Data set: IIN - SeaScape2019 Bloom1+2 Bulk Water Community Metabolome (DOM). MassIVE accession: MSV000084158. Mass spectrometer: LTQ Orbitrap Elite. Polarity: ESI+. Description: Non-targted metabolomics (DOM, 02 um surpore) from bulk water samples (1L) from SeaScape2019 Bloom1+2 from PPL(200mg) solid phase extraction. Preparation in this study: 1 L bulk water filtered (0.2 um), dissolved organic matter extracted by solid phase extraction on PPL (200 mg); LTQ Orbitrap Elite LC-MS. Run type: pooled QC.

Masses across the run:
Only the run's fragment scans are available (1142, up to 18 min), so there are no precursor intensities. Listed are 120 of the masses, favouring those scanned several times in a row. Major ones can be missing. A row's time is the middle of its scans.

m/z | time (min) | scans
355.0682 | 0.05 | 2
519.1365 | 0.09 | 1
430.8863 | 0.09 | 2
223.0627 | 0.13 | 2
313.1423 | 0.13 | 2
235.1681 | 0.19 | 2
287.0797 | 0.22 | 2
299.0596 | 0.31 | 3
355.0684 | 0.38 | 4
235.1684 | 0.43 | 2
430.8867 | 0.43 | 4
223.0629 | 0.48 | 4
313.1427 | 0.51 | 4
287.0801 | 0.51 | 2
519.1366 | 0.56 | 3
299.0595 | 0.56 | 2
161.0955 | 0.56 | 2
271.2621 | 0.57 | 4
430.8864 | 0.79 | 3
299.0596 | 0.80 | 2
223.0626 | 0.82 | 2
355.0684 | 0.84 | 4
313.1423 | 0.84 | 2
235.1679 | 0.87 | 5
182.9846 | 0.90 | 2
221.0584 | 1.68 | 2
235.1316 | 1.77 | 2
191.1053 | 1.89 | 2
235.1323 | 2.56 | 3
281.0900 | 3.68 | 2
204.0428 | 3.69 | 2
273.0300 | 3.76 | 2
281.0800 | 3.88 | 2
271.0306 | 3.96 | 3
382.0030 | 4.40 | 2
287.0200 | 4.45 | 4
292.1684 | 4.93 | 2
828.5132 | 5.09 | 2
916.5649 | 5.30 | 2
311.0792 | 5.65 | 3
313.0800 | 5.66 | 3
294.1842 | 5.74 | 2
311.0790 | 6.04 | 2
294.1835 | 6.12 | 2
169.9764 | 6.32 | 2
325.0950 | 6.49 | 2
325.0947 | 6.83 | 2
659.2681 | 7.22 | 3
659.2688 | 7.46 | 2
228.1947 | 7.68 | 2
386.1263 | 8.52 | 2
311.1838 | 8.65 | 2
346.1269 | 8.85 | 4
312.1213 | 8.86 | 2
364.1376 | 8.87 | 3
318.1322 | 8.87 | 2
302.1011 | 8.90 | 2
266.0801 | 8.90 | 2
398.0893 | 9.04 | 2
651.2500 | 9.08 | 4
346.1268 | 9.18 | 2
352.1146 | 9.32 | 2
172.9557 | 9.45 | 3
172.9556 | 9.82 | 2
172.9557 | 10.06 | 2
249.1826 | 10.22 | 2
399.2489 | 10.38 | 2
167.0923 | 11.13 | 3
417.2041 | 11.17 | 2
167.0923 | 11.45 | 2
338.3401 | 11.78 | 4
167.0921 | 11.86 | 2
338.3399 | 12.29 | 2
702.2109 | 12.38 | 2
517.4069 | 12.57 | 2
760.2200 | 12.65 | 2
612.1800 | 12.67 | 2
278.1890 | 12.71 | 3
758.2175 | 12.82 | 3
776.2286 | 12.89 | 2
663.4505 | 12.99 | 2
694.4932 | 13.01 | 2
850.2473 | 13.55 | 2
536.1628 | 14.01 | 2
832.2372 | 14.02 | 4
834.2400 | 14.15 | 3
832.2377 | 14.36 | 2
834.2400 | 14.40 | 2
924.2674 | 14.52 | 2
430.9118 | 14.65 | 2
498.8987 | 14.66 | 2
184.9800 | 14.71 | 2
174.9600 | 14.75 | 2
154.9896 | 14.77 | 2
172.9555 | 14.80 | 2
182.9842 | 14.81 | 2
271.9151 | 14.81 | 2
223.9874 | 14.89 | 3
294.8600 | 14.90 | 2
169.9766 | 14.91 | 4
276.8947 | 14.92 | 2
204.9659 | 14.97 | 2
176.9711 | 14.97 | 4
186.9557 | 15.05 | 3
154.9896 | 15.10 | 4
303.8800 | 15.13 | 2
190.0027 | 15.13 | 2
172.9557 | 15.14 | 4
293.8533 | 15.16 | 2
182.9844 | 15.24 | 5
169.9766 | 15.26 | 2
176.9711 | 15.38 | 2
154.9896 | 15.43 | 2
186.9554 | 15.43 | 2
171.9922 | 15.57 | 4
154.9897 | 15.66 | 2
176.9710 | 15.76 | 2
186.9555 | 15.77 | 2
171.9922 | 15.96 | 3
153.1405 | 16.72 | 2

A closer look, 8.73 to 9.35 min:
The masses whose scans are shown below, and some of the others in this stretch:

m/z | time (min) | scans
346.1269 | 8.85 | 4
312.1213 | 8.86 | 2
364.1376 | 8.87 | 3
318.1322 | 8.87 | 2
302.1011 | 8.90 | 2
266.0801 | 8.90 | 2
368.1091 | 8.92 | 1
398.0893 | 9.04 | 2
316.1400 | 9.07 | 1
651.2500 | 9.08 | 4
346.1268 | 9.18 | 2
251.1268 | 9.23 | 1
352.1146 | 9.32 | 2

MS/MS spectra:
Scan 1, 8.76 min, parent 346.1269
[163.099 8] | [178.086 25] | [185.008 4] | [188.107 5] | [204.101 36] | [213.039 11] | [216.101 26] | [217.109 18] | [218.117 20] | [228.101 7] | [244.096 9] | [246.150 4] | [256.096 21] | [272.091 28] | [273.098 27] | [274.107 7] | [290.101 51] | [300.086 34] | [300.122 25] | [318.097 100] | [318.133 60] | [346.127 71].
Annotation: Composition C18H20NO6+; not identified further.
Assigned peaks:
- 346.127 C18H20NO6+ (precursor)
- 318.133 C17H20NO5+ (loss of CO)
- 318.097 C16H16NO6+ (loss of C2H4)
- 300.122 C17H18NO4+ (loss of CH2O2)
- 300.086 C16H14NO5+ (loss of C2H6O)
- 290.101 C15H16NO5+ (loss of C3H4O)
- 274.107 C15H16NO4+ (loss of C3H4O2)
- 273.098 C15H15NO4+•
- 272.091 C15H14NO4+ (loss of C3H6O2)
- 256.096 C15H14NO3+ (loss of C3H6O3)
- 244.096 C14H14NO3+ (loss of C4H6O3)
- 228.101 C14H14NO2+ (loss of C4H6O4)
- 218.117 C13H16NO2+ (loss of C5H4O4)
- 217.109 C13H15NO2+•
- 216.101 C13H14NO2+ (loss of C5H6O4)
- 213.039 C9H9O6+ (loss of C9H11N)
- 204.101 C12H14NO2+ (loss of C6H6O4)
- 188.107 C12H14NO+ (loss of C6H6O5)
- 185.008 C7H5O6+ (loss of C11H15N)
- 178.086 C10H12NO2+ (loss of C8H8O4)

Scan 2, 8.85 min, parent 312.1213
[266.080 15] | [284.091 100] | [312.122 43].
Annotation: C18H18NO4+; most likely C18H17NO4 as [M+H]+. No structure assigned.
Chance of each structure for C18H17NO4 [M+H]+:
- 0.07 CCOC(=O)c1cc2c(n(-c3ccccc3)c1=O)CCCC2=O
- 0.06 CCOC(=O)c1cc2c(=O)c3c(C)cc(C)cc3oc2nc1C
- 0.87 something else
Assigned peaks:
- 312.122 C18H18NO4+ (precursor)
- 284.091 C16H14NO4+ (loss of C2H4)
- 266.080 C16H12NO3+ (loss of C2H6O)

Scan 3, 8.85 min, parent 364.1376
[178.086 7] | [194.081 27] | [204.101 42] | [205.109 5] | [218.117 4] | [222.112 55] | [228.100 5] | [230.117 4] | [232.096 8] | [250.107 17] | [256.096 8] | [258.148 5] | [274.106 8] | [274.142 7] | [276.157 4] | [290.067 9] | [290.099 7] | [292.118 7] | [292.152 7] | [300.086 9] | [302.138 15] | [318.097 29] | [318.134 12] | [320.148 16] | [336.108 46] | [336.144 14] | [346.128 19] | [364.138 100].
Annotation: Composition C18H22NO7+; not identified further.
Assigned peaks:
- 364.138 C18H22NO7+ (precursor)
- 346.128 C18H20NO6+ (loss of H2O)
- 320.148 C17H22NO5+ (loss of CO2)
- 302.138 C17H20NO4+ (loss of CH2O3)
- 300.086 C16H14NO5+
- 276.157 C16H22NO3+ (loss of C2O4)
- 274.142 C16H20NO3+ (loss of C2H2O4)
- 274.106 C15H16NO4+ (loss of C3H6O3)
- 258.148 C16H20NO2+ (loss of C2H2O5)
- 256.096 C15H14NO3+ (loss of C3H8O4)
- 250.107 C13H16NO4+ (loss of C5H6O3)
- 232.096 C13H14NO3+ (loss of C5H8O4)
- 230.117 C14H16NO2+ (loss of C4H6O5)
- 228.100 C14H14NO2+ (loss of C4H8O5)
- 222.112 C12H16NO3+ (loss of C6H6O4)
- 218.117 C13H16NO2+ (loss of C5H6O5)
- 204.101 C12H14NO2+ (loss of C6H8O5)
- 194.081 C10H12NO3+ (loss of C8H10O4)
- 178.086 C10H12NO2+ (loss of C8H10O5)

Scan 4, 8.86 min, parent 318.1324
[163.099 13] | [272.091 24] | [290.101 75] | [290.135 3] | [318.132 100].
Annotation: Tentative composition C17H20NO5+.
Assigned peaks:
- 318.132 C17H20NO5+ (precursor)
- 290.101 C15H16NO5+ (loss of C2H4)
- 272.091 C15H14NO4+ (loss of C2H6O)
- 163.099 C10H13NO+•

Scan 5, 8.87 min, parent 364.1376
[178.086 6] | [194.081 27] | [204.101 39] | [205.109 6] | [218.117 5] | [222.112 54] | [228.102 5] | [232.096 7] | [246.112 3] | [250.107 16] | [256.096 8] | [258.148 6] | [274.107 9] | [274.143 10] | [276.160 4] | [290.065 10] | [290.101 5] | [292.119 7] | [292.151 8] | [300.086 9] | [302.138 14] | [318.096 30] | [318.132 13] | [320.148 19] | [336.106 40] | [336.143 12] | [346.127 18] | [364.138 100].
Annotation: Composition C18H22NO7+; not identified further.
Assigned peaks:
- 364.138 C18H22NO7+ (precursor)
- 346.127 C18H20NO6+ (loss of H2O)
- 336.143 C17H22NO6+ (loss of CO)
- 336.106 C16H18NO7+ (loss of C2H4)
- 320.148 C17H22NO5+ (loss of CO2)
- 318.132 C17H20NO5+ (loss of CH2O2)
- 318.096 C16H16NO6+ (loss of C2H6O)
- 302.138 C17H20NO4+ (loss of CH2O3)
- 300.086 C16H14NO5+
- 290.101 C15H16NO5+ (loss of C3H6O2)
- 290.065 C14H12NO6+ (loss of C4H10O)
- 274.143 C16H20NO3+ (loss of C2H2O4)
- 274.107 C15H16NO4+ (loss of C3H6O3)
- 258.148 C16H20NO2+ (loss of C2H2O5)
- 256.096 C15H14NO3+ (loss of C3H8O4)
- 250.107 C13H16NO4+ (loss of C5H6O3)
- 246.112 C14H16NO3+ (loss of C4H6O4)
- 232.096 C13H14NO3+ (loss of C5H8O4)
- 228.102 C14H14NO2+ (loss of C4H8O5)
- 222.112 C12H16NO3+ (loss of C6H6O4)
- 218.117 C13H16NO2+ (loss of C5H6O5)
- 205.109 C12H15NO2+•
- 204.101 C12H14NO2+ (loss of C6H8O5)
- 194.081 C10H12NO3+ (loss of C8H10O4)
- 178.086 C10H12NO2+ (loss of C8H10O5)

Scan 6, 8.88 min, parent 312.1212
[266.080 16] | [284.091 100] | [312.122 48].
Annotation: C18H18NO4+; most likely C18H17NO4 as [M+H]+. No structure assigned.
Chance of each structure for C18H17NO4 [M+H]+:
- 0.07 CCOC(=O)c1cc2c(n(-c3ccccc3)c1=O)CCCC2=O
- 0.06 CCOC(=O)c1cc2c(=O)c3c(C)cc(C)cc3oc2nc1C
- 0.87 something else
Assigned peaks:
- 312.122 C18H18NO4+ (precursor)
- 284.091 C16H14NO4+ (loss of C2H4)
- 266.080 C16H12NO3+ (loss of C2H6O)

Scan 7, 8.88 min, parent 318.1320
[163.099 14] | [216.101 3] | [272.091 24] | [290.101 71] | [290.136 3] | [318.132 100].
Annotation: Tentative composition C17H20NO5+.
Assigned peaks:
- 318.132 C17H20NO5+ (precursor)
- 290.101 C15H16NO5+ (loss of C2H4)
- 272.091 C15H14NO4+ (loss of C2H6O)
- 216.101 C13H14NO2+ (loss of C4H6O3)
- 163.099 C10H13NO+•

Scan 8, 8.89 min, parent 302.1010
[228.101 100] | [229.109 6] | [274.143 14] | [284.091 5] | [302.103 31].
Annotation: Tentative composition C16H16NO5+.
Chance of each structure for C16H15NO5 [M+H]+:
- 0.07 CC1Cc2c(cc3c(c2-c2cc(C(=O)O)on2)OC(C)C3)O1
- 0.04 O=C(O)c1cc(-c2c3c(cc4c2OCCC4)OCCC3)no1
- 0.03 Cn1c2c(c3ccccc31)C(=O)C(CO)(C(=O)C(=O)O)CC2
- 0.86 something else
Assigned peaks:
- 302.103 C16H16NO5+ (precursor)
- 284.091 C16H14NO4+ (loss of H2O)
- 228.101 C14H14NO2+ (loss of C2H2O3)

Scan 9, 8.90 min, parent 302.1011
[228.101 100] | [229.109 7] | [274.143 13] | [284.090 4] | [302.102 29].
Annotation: Tentative composition C16H16NO5+.
Chance of each structure for C16H15NO5 [M+H]+:
- 0.07 CC1Cc2c(cc3c(c2-c2cc(C(=O)O)on2)OC(C)C3)O1
- 0.04 O=C(O)c1cc(-c2c3c(cc4c2OCCC4)OCCC3)no1
- 0.03 Cn1c2c(c3ccccc31)C(=O)C(CO)(C(=O)C(=O)O)CC2
- 0.86 something else
Assigned peaks:
- 302.102 C16H16NO5+ (precursor)
- 284.090 C16H14NO4+ (loss of H2O)
- 228.101 C14H14NO2+ (loss of C2H2O3)

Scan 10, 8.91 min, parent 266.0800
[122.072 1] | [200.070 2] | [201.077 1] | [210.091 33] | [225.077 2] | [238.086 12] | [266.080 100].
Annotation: Tentative composition C16H12NO3+.
Assigned peaks:
- 266.080 C16H12NO3+ (precursor)
- 238.086 C15H12NO2+ (loss of CO)
- 210.091 C14H12NO+ (loss of C2O2)
- 200.070 C12H10NO2+ (loss of C4H2O)

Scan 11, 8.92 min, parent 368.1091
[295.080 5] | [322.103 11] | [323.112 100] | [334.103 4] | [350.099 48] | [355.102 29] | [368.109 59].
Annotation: Composition C18H19NNaO6+; not identified further. Another ion of the same compound would help confirm this.
Assigned peaks:
- 368.109 C18H19NNaO6+ (precursor)
- 355.102 C17H18NNaO6+•
- 350.099 C18H17NNaO5+ (loss of H2O)
- 323.112 C17H18NNaO4+•
- 322.103 C17H17NNaO4+ (loss of CH2O2)

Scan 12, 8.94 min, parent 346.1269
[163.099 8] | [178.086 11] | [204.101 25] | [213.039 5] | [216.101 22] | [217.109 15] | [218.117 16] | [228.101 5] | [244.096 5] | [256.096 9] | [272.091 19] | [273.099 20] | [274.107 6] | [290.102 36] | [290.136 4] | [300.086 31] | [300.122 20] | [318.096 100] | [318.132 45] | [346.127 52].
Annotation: Composition C18H20NO6+; not identified further.
Assigned peaks:
- 346.127 C18H20NO6+ (precursor)
- 318.132 C17H20NO5+ (loss of CO)
- 318.096 C16H16NO6+ (loss of C2H4)
- 300.122 C17H18NO4+ (loss of CH2O2)
- 300.086 C16H14NO5+ (loss of C2H6O)
- 290.102 C15H16NO5+ (loss of C3H4O)
- 274.107 C15H16NO4+ (loss of C3H4O2)
- 273.099 C15H15NO4+•
- 272.091 C15H14NO4+ (loss of C3H6O2)
- 256.096 C15H14NO3+ (loss of C3H6O3)
- 244.096 C14H14NO3+ (loss of C4H6O3)
- 228.101 C14H14NO2+ (loss of C4H6O4)
- 218.117 C13H16NO2+ (loss of C5H4O4)
- 217.109 C13H15NO2+•
- 216.101 C13H14NO2+ (loss of C5H6O4)
- 213.039 C9H9O6+ (loss of C9H11N)
- 204.101 C12H14NO2+ (loss of C6H6O4)
- 178.086 C10H12NO2+ (loss of C8H8O4)

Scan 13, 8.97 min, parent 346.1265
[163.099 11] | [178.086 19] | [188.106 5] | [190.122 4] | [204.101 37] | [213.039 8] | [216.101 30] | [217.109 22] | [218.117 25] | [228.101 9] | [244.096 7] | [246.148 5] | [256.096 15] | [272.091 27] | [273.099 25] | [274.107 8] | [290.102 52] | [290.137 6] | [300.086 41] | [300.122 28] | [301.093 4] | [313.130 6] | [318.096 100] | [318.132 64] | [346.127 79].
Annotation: Tentative composition C18H20NO6+.
Assigned peaks:
- 346.127 C18H20NO6+ (precursor)
- 318.132 C17H20NO5+ (loss of CO)
- 318.096 C16H16NO6+ (loss of C2H4)
- 300.122 C17H18NO4+ (loss of CH2O2)
- 300.086 C16H14NO5+ (loss of C2H6O)
- 290.137 C16H20NO4+ (loss of C2O2)
- 290.102 C15H16NO5+ (loss of C3H4O)
- 274.107 C15H16NO4+ (loss of C3H4O2)
- 273.099 C15H15NO4+•
- 272.091 C15H14NO4+ (loss of C3H6O2)
- 256.096 C15H14NO3+ (loss of C3H6O3)
- 246.148 C15H20NO2+ (loss of C3O4)
- 244.096 C14H14NO3+ (loss of C4H6O3)
- 228.101 C14H14NO2+ (loss of C4H6O4)
- 218.117 C13H16NO2+ (loss of C5H4O4)
- 217.109 C13H15NO2+•
- 216.101 C13H14NO2+ (loss of C5H6O4)
- 213.039 C9H9O6+ (loss of C9H11N)
- 204.101 C12H14NO2+ (loss of C6H6O4)
- 190.122 C12H16NO+ (loss of C6H4O5)
- 188.106 C12H14NO+ (loss of C6H6O5)
- 178.086 C10H12NO2+ (loss of C8H8O4)
- 163.099 C10H13NO+•

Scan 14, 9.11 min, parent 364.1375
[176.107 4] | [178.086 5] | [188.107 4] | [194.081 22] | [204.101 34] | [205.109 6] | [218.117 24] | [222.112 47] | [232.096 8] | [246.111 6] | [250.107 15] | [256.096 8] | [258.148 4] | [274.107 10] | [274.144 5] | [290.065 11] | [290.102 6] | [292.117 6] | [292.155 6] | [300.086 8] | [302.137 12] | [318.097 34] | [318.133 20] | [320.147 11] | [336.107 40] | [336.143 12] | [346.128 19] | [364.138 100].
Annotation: Composition C18H22NO7+; not identified further.
Assigned peaks:
- 364.138 C18H22NO7+ (precursor)
- 346.128 C18H20NO6+ (loss of H2O)
- 336.143 C17H22NO6+ (loss of CO)
- 336.107 C16H18NO7+ (loss of C2H4)
- 320.147 C17H22NO5+ (loss of CO2)
- 318.133 C17H20NO5+ (loss of CH2O2)
- 318.097 C16H16NO6+ (loss of C2H6O)
- 302.137 C17H20NO4+ (loss of CH2O3)
- 300.086 C16H14NO5+
- 292.117 C15H18NO5+ (loss of C3H4O2)
- 290.102 C15H16NO5+ (loss of C3H6O2)
- 290.065 C14H12NO6+ (loss of C4H10O)
- 274.107 C15H16NO4+ (loss of C3H6O3)
- 258.148 C16H20NO2+ (loss of C2H2O5)
- 256.096 C15H14NO3+ (loss of C3H8O4)
- 250.107 C13H16NO4+ (loss of C5H6O3)
- 246.111 C14H16NO3+ (loss of C4H6O4)
- 232.096 C13H14NO3+ (loss of C5H8O4)
- 222.112 C12H16NO3+ (loss of C6H6O4)
- 218.117 C13H16NO2+ (loss of C5H6O5)
- 205.109 C12H15NO2+•
- 204.101 C12H14NO2+ (loss of C6H8O5)
- 194.081 C10H12NO3+ (loss of C8H10O4)
- 188.107 C12H14NO+ (loss of C6H8O6)
- 178.086 C10H12NO2+ (loss of C8H10O5)

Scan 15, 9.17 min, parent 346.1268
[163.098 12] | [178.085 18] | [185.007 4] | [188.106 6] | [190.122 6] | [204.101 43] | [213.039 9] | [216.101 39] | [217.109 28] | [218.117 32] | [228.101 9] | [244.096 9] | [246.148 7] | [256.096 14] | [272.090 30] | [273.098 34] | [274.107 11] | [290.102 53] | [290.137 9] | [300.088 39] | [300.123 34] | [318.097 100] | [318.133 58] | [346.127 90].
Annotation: Composition C18H20NO6+; not identified further.
Assigned peaks:
- 346.127 C18H20NO6+ (precursor)
- 318.133 C17H20NO5+ (loss of CO)
- 318.097 C16H16NO6+ (loss of C2H4)
- 300.123 C17H18NO4+ (loss of CH2O2)
- 290.137 C16H20NO4+ (loss of C2O2)
- 290.102 C15H16NO5+ (loss of C3H4O)
- 274.107 C15H16NO4+ (loss of C3H4O2)
- 273.098 C15H15NO4+•
- 272.090 C15H14NO4+ (loss of C3H6O2)
- 256.096 C15H14NO3+ (loss of C3H6O3)
- 246.148 C15H20NO2+ (loss of C3O4)
- 244.096 C14H14NO3+ (loss of C4H6O3)
- 228.101 C14H14NO2+ (loss of C4H6O4)
- 218.117 C13H16NO2+ (loss of C5H4O4)
- 217.109 C13H15NO2+•
- 216.101 C13H14NO2+ (loss of C5H6O4)
- 213.039 C9H9O6+ (loss of C9H11N)
- 204.101 C12H14NO2+ (loss of C6H6O4)
- 190.122 C12H16NO+ (loss of C6H4O5)
- 188.106 C12H14NO+ (loss of C6H6O5)
- 185.007 C7H5O6+ (loss of C11H15N)
- 178.085 C10H12NO2+ (loss of C8H8O4)
- 163.098 C10H13NO+•

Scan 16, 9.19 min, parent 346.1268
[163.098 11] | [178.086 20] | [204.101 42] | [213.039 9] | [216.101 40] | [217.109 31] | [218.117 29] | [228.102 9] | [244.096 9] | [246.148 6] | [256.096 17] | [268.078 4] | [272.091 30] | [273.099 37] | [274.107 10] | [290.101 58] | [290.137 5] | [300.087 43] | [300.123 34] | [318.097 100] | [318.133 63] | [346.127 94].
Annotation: Composition C18H20NO6+; not identified further.
Assigned peaks:
- 346.127 C18H20NO6+ (precursor)
- 318.133 C17H20NO5+ (loss of CO)
- 318.097 C16H16NO6+ (loss of C2H4)
- 300.123 C17H18NO4+ (loss of CH2O2)
- 290.137 C16H20NO4+ (loss of C2O2)
- 290.101 C15H16NO5+ (loss of C3H4O)
- 273.099 C15H15NO4+•
- 272.091 C15H14NO4+ (loss of C3H6O2)
- 256.096 C15H14NO3+ (loss of C3H6O3)
- 246.148 C15H20NO2+ (loss of C3O4)
- 244.096 C14H14NO3+ (loss of C4H6O3)
- 228.102 C14H14NO2+ (loss of C4H6O4)
- 218.117 C13H16NO2+ (loss of C5H4O4)
- 217.109 C13H15NO2+•
- 216.101 C13H14NO2+ (loss of C5H6O4)
- 213.039 C9H9O6+ (loss of C9H11N)
- 204.101 C12H14NO2+ (loss of C6H6O4)
- 178.086 C10H12NO2+ (loss of C8H8O4)
- 163.098 C10H13NO+•

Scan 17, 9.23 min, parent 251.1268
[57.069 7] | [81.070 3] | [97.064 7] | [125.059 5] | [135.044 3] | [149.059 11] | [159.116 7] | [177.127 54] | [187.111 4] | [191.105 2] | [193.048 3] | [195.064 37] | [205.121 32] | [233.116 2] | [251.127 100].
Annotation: C14H19O4+; most likely C14H18O4 as [M+H]+. No structure assigned.
Chance of each structure for C14H18O4 [M+H]+:
- 0.08 CC1=C(C)C2(C)OC1(C)C1(C)C(=O)OC(=O)C21C
- 0.05 3,6-ditert-butylfuro[3,2-b]furan-2,5-dione, CC(C)(C)C1=C2OC(=O)C(C(C)(C)C)=C2OC1=O
- 0.03 C=CC1(C)COC(=O)C12OC(C(C)CC)=CC2=O
- 0.84 something else
Assigned peaks:
- 251.127 C14H19O4+ (precursor)
- 233.116 C14H17O3+ (loss of H2O)
- 205.121 C13H17O2+ (loss of CH2O2)
- 195.064 C10H11O4+ (loss of C4H8)
- 193.048 C10H9O4+ (loss of C4H10)
- 191.105 C12H15O2+ (loss of C2H4O2)
- 187.111 C13H15O+ (loss of CH2O2 + H2O)
- 177.127 C12H17O+ (loss of C2H2O3)
- 159.116 C12H15+ (loss of C2H4O4)
- 149.059 C9H9O2+ (loss of C5H10O2)
- 135.044 C8H7O2+ (loss of C6H12O2)
- 125.059 C7H9O2+ (loss of C7H10O2)
- 97.064 C6H9O+ (loss of C8H10O3)
- 81.070 C6H9+ (loss of C8H10O4)
- 57.069 C4H9+ (loss of C10H10O4)

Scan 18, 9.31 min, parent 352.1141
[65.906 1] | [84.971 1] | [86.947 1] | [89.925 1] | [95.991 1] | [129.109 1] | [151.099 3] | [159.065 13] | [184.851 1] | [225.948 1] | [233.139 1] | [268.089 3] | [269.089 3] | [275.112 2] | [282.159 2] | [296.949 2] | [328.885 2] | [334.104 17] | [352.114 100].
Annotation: Tentative composition C18H19NNaO5+.
Assigned peaks:
- 352.114 C18H19NNaO5+ (precursor)
- 334.104 C18H17NNaO4+ (loss of H2O)
- 159.065 C7H11O4+ (loss of C11H8NNaO)
- 151.099 C9H13NO+•

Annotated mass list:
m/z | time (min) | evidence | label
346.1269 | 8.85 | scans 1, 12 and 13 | C18H20NO6+
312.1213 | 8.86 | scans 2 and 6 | probably C18H17NO4 [M+H]+
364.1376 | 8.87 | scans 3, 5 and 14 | C18H22NO7+
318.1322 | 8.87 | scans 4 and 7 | tentatively C17H20NO5+
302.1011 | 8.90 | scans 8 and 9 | tentatively C16H16NO5+
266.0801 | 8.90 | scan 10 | tentatively C16H12NO3+
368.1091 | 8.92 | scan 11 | probably C18H19NNaO6+
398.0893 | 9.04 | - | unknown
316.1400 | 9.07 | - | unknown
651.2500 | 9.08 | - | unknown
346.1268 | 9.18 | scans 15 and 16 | C18H20NO6+
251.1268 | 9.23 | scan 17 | probably C14H18O4 [M+H]+
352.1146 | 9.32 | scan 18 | tentatively C18H19NNaO5+